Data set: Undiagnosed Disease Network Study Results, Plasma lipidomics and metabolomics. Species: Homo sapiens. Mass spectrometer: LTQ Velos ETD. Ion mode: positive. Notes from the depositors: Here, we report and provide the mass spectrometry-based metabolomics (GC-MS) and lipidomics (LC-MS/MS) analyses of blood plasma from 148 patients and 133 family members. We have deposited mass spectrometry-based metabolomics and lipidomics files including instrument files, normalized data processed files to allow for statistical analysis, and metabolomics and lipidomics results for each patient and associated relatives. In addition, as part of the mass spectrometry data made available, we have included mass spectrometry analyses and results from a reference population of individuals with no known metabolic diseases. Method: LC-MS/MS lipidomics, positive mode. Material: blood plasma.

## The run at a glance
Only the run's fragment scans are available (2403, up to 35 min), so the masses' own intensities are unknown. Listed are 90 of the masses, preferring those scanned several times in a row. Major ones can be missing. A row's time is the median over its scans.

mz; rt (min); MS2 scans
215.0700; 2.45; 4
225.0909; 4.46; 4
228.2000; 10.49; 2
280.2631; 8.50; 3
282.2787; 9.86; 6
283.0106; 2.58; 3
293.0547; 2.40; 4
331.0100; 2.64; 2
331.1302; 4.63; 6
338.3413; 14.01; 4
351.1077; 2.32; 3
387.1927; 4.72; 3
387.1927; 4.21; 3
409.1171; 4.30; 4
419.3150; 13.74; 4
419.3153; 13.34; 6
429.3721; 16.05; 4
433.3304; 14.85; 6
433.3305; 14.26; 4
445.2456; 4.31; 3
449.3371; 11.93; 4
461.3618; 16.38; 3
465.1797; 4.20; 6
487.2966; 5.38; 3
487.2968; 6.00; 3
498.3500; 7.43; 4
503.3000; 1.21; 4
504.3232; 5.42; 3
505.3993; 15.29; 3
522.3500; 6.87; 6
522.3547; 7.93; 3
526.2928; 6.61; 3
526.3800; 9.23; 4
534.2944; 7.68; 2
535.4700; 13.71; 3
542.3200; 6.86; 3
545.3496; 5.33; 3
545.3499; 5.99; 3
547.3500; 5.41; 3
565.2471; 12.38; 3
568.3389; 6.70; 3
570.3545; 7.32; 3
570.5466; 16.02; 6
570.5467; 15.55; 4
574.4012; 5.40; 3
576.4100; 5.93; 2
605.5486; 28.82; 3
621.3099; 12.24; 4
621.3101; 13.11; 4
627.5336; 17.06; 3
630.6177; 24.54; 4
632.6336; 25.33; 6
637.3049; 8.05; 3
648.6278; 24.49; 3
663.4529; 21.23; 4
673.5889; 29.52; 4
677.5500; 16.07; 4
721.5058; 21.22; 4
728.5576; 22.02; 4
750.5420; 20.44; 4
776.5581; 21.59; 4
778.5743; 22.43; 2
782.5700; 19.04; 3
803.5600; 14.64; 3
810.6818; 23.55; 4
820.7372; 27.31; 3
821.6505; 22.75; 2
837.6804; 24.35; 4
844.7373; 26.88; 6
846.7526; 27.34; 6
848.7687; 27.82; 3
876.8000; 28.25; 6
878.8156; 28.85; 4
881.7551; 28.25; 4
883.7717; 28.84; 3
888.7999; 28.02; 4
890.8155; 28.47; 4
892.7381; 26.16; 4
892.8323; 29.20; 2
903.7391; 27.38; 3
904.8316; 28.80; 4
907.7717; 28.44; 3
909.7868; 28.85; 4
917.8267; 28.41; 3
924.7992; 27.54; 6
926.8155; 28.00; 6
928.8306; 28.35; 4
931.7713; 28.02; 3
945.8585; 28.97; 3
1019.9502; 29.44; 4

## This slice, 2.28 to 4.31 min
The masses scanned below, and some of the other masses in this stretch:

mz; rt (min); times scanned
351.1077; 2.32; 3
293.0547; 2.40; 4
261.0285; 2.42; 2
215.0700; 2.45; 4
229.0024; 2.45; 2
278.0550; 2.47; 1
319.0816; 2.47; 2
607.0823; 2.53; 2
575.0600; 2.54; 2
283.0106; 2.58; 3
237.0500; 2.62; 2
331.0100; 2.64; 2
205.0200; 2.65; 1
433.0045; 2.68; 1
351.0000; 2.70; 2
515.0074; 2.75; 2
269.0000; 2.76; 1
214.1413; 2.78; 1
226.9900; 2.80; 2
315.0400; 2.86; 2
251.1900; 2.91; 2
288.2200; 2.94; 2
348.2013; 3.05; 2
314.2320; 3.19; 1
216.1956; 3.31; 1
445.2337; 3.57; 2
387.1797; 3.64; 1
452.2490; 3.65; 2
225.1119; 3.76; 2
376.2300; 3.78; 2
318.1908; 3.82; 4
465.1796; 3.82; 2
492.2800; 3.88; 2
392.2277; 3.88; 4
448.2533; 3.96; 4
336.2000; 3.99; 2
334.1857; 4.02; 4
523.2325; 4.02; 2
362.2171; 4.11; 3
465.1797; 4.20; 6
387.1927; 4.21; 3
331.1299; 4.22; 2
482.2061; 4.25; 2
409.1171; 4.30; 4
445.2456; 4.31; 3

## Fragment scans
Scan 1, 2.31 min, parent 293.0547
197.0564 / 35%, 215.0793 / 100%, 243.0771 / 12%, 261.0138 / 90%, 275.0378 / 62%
Likely inorganic or metal-containing ion. This scan alone may not settle the call. (p = 0.78)

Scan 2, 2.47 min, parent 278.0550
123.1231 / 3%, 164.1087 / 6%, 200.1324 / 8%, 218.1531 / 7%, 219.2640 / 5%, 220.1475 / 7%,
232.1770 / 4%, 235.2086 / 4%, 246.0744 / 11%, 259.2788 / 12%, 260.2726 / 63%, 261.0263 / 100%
Best ion formula, uncertain: C6H18NO7P2+.

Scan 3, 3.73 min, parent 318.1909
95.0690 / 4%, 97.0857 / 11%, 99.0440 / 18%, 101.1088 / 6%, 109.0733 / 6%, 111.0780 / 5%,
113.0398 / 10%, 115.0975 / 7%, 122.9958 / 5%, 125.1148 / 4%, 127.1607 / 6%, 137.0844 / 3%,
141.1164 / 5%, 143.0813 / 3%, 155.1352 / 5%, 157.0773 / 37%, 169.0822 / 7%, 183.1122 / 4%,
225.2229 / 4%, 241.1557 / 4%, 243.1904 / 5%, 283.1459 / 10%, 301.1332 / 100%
Best ion formula, uncertain: C15H28NO6+. This scan alone may not settle the call. Much of the strong signal is not assigned to this ion.

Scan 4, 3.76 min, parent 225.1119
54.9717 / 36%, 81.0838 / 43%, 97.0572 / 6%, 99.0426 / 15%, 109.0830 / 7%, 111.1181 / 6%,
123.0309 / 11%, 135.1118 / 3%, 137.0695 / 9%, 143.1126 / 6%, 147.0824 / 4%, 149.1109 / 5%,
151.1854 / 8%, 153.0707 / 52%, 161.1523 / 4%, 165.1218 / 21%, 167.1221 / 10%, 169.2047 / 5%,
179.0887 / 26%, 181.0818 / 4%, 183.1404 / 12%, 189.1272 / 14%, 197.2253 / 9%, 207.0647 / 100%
Composition C12H17O4+; not identified further. This scan alone may not settle the call. Much of the strong signal is not assigned to this ion.

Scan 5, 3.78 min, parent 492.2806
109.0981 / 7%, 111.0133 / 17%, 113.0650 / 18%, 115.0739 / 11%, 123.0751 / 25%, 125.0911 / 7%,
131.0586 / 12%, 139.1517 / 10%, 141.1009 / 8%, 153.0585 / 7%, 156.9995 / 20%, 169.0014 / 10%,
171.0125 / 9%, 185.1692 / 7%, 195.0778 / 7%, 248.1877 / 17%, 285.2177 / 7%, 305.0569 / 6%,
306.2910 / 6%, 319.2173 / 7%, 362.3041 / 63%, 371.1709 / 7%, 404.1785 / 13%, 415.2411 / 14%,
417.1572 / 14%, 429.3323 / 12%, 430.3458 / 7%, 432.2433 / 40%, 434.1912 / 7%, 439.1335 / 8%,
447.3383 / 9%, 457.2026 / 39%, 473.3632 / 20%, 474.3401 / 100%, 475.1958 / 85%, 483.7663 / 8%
Best ion formula, uncertain: C23H42NO10+. This scan alone may not settle the call.

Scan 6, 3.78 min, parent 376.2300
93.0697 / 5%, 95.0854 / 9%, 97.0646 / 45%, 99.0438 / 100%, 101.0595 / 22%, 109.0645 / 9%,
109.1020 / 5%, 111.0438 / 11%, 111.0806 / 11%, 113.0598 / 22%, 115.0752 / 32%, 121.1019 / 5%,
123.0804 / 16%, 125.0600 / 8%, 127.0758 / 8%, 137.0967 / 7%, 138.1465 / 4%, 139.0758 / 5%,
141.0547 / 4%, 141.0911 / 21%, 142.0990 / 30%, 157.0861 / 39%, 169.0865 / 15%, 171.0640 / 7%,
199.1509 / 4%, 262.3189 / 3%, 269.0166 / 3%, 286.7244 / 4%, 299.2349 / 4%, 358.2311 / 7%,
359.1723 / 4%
Candidate ion formulas, none certain: C16H35NNaO7+, score 0.83. Top candidate: [M+Na]+ of C16H35NO7. Assuming C16H35NNaO7+: fragments: 169.0865 C9H13O3+, 157.0861 C8H13O3+, 141.0911 C8H13O2+, 139.0758 C8H11O2+, 137.0967 C9H13O+, 127.0758 C7H11O2+, 125.0600 C7H9O2+, 123.0804 C8H11O+, 121.1019 C9H13+, 115.0752 C6H11O2+, 113.0598 C6H9O2+, 111.0806 C7H11O+, 111.0438 C6H7O2+, 109.1020 C8H13+, 109.0645 C7H9O+, 101.0595 C5H9O2+, 99.0438 C5H7O2+, 97.0646 C6H9O+, 95.0854 C7H11+, 93.0697 C7H9+.

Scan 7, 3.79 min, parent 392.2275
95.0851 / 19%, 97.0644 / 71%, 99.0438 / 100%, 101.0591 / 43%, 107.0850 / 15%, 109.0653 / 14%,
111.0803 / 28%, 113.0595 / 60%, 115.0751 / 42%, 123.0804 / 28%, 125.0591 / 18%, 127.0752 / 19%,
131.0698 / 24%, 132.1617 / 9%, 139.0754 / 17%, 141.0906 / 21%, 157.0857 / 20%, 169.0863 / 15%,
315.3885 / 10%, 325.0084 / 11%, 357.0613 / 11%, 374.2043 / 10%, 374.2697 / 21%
Best ion formula, uncertain: C18H34NO8+. (p = 0.64).
Assigned peaks: 169.0863 C9H13O3+ | 157.0857 C8H13O3+ | 141.0906 C8H13O2+ | 139.0754 C8H11O2+ | 131.0698 C6H11O3+ | 127.0752 C7H11O2+ | 125.0591 C7H9O2+ | 123.0804 C8H11O+ | 115.0751 C6H11O2+ | 113.0595 C6H9O2+ | 111.0803 C7H11O+ | 109.0653 C7H9O+ | 107.0850 C8H11+ | 101.0591 C5H9O2+ | 99.0438 C5H7O2+ | 97.0644 C6H9O+ | 95.0851 C7H11+

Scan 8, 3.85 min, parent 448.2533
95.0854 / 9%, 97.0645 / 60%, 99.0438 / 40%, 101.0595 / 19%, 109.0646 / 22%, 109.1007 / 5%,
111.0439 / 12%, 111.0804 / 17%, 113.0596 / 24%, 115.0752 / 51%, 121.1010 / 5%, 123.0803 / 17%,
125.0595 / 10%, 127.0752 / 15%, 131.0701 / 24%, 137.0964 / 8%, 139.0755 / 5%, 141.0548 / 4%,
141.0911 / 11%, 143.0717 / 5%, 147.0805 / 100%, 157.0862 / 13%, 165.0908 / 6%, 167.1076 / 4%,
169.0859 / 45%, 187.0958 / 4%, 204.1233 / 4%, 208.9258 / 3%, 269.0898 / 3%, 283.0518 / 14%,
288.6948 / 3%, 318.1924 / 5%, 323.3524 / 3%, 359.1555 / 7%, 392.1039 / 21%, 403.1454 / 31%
Best ion formula, uncertain: C21H38NO9+. (p = 0.59).
Assigned peaks: 318.1924 C15H28NO6+ | 204.1233 C9H18NO4+ | 169.0859 C9H13O3+ | 167.1076 C10H15O2+ | 165.0908 C10H13O2+ | 157.0862 C8H13O3+ | 147.0805 C10H11O+ | 141.0911 C8H13O2+ | 141.0548 C7H9O3+ | 139.0755 C8H11O2+ | 137.0964 C9H13O+ | 131.0701 C6H11O3+ | 127.0752 C7H11O2+ | 125.0595 C7H9O2+ | 123.0803 C8H11O+ | 121.1010 C9H13+ | 115.0752 C6H11O2+ | 113.0596 C6H9O2+ | 111.0804 C7H11O+ | 111.0439 C6H7O2+ | 109.1007 C8H13+ | 109.0646 C7H9O+ | 101.0595 C5H9O2+ | 99.0438 C5H7O2+ | 97.0645 C6H9O+ | 95.0854 C7H11+

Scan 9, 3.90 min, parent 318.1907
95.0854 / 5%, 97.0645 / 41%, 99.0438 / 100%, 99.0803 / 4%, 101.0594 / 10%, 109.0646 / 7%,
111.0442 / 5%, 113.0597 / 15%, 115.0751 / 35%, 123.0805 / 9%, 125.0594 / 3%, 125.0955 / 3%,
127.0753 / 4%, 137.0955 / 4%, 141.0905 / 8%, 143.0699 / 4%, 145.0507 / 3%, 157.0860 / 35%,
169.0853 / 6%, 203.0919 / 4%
C15H28NO6+; most likely C15H24O6 as [M+NH4]+. No structure assigned. (p = 0.87).
Ranked candidates for C15H24O6 [M+NH4]+: CC=COC1C(C2COC(C)(C)O2)OC2OC(C)(C)OC21 (11%) | other (89%)
Assigned peaks: 203.0919 C9H15O5+ | 169.0853 C9H13O3+ | 157.0860 C8H13O3+ | 141.0905 C8H13O2+ | 127.0753 C7H11O2+ | 123.0805 C8H11O+ | 115.0751 C6H11O2+ | 113.0597 C6H9O2+ | 111.0442 C6H7O2+ | 109.0646 C7H9O+ | 101.0594 C5H9O2+ | 99.0438 C5H7O2+ | 97.0645 C6H9O+ | 95.0854 C7H11+

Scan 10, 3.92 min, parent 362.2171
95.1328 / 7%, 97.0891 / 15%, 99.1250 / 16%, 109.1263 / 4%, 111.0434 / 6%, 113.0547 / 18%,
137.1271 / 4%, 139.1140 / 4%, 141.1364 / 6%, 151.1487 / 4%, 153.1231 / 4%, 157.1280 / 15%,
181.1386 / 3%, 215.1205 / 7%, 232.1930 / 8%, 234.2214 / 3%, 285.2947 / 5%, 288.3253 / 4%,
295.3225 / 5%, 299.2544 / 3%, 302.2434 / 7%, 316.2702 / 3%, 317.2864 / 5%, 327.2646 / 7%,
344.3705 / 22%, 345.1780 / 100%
Composition C17H32NO7+; not identified further. This scan alone may not settle the call.

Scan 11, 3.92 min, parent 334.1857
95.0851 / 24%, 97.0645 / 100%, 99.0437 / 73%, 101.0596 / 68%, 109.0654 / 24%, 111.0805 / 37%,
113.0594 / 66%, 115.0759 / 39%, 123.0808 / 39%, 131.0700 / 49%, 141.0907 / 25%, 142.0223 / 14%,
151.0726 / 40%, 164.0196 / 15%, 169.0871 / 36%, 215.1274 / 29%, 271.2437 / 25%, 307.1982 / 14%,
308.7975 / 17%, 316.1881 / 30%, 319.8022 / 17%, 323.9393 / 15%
C15H28NO7+; most likely C15H24O7 as [M+NH4]+. No structure assigned. This scan alone may not settle the call. (p = 0.73).
Assigned peaks: 215.1274 C11H19O4+ | 164.0196 C4H6NO6+ | 141.0907 C8H13O2+ | 131.0700 C6H11O3+ | 123.0808 C8H11O+ | 115.0759 C6H11O2+ | 113.0594 C6H9O2+ | 111.0805 C7H11O+ | 109.0654 C7H9O+ | 101.0596 C5H9O2+ | 99.0437 C5H7O2+ | 97.0645 C6H9O+ | 95.0851 C7H11+

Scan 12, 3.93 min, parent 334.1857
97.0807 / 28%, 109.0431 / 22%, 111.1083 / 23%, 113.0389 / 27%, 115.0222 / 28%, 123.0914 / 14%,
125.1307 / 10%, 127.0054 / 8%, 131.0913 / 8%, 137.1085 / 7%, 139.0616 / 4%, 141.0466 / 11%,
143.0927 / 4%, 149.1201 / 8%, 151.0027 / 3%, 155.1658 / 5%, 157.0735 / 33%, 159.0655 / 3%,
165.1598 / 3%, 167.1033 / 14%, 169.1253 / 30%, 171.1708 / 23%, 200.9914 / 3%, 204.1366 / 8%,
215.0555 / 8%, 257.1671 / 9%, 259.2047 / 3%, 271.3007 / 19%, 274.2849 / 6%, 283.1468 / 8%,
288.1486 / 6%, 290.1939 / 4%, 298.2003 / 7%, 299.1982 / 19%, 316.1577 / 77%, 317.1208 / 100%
Composition C15H28NO7+; not identified further. This scan alone may not settle the call. Much of the strong signal is not assigned to this ion.

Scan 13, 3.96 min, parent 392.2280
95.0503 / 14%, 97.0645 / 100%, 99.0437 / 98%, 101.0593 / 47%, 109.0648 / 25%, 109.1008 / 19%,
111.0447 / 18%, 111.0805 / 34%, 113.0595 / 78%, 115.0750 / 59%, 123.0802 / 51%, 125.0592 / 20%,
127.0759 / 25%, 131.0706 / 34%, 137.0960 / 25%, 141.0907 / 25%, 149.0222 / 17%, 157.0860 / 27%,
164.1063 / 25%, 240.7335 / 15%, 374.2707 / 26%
Best ion formula, uncertain: C18H34NO8+. (p = 0.64).
Assigned peaks: 164.1063 C10H14NO+ | 157.0860 C8H13O3+ | 141.0907 C8H13O2+ | 137.0960 C9H13O+ | 131.0706 C6H11O3+ | 127.0759 C7H11O2+ | 125.0592 C7H9O2+ | 123.0802 C8H11O+ | 115.0750 C6H11O2+ | 113.0595 C6H9O2+ | 111.0805 C7H11O+ | 111.0447 C6H7O2+ | 109.1008 C8H13+ | 109.0648 C7H9O+ | 101.0593 C5H9O2+ | 99.0437 C5H7O2+ | 97.0645 C6H9O+

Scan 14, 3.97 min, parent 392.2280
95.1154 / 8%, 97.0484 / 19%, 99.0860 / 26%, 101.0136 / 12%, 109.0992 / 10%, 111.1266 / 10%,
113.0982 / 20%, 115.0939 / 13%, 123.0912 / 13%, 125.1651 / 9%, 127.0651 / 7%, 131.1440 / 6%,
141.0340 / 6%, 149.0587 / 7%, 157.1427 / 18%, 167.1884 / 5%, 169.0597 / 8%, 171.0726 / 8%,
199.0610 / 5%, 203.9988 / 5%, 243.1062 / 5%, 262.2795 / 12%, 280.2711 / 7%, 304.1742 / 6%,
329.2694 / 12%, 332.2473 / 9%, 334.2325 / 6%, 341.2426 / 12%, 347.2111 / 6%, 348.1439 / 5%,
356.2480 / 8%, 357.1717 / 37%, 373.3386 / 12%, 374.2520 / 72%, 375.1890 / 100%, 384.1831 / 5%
Best ion formula, uncertain: C18H34NO8+. This scan alone may not settle the call.

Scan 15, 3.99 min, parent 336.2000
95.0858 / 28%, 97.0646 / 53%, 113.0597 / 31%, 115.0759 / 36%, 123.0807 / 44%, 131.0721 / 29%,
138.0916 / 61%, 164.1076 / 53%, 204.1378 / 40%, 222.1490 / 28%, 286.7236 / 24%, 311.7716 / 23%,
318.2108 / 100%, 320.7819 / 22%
Best ion formula, uncertain: C15H30NO7+. Another ion of the same compound would help confirm this. (p = 0.51).
Assigned peaks: 222.1490 C13H20NO2+ | 204.1378 C13H18NO+ | 164.1076 C10H14NO+ | 138.0916 C8H12NO+ | 131.0721 C9H9N+• | 123.0807 C8H11O+ | 115.0759 C6H11O2+ | 113.0597 C6H9O2+ | 97.0646 C6H9O+ | 95.0858 C7H11+

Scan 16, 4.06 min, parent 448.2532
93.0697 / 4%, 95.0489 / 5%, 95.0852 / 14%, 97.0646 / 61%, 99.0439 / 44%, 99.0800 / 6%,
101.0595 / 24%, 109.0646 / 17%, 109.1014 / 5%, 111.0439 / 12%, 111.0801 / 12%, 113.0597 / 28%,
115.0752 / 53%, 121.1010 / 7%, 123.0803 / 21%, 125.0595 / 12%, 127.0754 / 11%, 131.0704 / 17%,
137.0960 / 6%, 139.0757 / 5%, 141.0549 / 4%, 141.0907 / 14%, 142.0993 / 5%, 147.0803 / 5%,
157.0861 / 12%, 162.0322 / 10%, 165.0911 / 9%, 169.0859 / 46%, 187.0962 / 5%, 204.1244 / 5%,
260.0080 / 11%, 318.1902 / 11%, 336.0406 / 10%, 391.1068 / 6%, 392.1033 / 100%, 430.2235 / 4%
Small ions: 157.0861 C8H13O3+, 137.0960 C9H13O+, 131.0704 C6H11O3+, 127.0754 C7H11O2+, 125.0595 C7H9O2+, 123.0803 C8H11O+, 121.1010 C9H13+, 115.0752 C6H11O2+, 113.0597 C6H9O2+, 111.0439 C6H7O2+, 109.1014 C8H13+, 109.0646 C7H9O+, 101.0595 C5H9O2+, 99.0439 C5H7O2+, 97.0646 C6H9O+, 95.0852 C7H11+.

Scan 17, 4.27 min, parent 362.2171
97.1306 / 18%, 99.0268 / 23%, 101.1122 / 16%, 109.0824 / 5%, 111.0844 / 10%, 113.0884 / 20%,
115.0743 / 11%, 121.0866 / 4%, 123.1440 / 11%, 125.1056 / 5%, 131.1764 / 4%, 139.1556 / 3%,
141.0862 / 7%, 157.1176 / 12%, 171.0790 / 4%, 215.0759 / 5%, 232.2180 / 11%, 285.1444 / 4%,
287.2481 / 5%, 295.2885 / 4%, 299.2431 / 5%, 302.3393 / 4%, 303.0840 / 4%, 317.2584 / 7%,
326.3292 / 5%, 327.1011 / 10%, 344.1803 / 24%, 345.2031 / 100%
Composition C17H32NO7+; not identified further. This scan alone may not settle the call. Much of the strong signal is not assigned to this ion.

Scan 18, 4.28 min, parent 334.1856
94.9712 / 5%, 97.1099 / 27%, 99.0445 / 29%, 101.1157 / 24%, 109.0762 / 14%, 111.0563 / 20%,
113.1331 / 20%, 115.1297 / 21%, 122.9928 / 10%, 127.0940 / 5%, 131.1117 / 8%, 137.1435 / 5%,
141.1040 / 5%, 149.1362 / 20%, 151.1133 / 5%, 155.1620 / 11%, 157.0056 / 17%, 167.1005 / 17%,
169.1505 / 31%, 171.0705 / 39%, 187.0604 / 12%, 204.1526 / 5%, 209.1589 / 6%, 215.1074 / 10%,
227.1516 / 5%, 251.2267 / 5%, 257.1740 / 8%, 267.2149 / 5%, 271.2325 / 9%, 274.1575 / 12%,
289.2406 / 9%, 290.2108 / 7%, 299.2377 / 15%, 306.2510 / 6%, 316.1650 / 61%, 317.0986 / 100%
Small ions: 113.1331 C8H17+, 109.0762 C6H9N2+, 99.0445 C5H7O2+.

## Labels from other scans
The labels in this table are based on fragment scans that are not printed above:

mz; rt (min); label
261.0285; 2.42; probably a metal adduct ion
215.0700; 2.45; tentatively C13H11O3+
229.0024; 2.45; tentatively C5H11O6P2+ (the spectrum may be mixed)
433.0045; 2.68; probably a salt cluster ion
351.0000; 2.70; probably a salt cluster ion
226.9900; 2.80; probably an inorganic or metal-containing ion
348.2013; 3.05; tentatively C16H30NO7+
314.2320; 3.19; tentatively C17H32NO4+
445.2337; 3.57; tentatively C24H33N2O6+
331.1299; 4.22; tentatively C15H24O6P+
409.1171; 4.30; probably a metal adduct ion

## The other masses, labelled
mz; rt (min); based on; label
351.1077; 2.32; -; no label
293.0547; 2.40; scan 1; probably an inorganic or metal-containing ion
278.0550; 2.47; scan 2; tentatively C6H18NO7P2+
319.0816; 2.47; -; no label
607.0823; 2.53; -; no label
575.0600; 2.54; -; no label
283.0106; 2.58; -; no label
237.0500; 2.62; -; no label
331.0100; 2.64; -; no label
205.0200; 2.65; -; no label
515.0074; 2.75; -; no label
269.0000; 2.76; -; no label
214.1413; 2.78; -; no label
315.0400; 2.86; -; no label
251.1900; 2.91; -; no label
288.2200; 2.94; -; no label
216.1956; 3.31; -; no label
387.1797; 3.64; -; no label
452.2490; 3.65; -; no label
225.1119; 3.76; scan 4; probably C12H17O4+ (the spectrum may be mixed)
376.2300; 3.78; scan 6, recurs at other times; no label (perhaps background, or a peak's tail)
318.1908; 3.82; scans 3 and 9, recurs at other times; probably C15H24O6 [M+NH4]+ (perhaps background, or a peak's tail)
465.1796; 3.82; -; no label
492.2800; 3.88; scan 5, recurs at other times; tentatively C23H42NO10+ (perhaps background, or a peak's tail)
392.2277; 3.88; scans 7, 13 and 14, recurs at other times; tentatively C18H34NO8+ (perhaps background, or a peak's tail)
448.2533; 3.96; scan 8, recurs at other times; tentatively C21H38NO9+ (perhaps background, or a peak's tail)
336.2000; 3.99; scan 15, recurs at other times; tentatively C15H30NO7+ (perhaps background, or a peak's tail)
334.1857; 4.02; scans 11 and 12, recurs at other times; probably C15H24O7 [M+NH4]+ (perhaps background, or a peak's tail)
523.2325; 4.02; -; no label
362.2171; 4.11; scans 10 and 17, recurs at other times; probably C17H32NO7+ (perhaps background, or a peak's tail)
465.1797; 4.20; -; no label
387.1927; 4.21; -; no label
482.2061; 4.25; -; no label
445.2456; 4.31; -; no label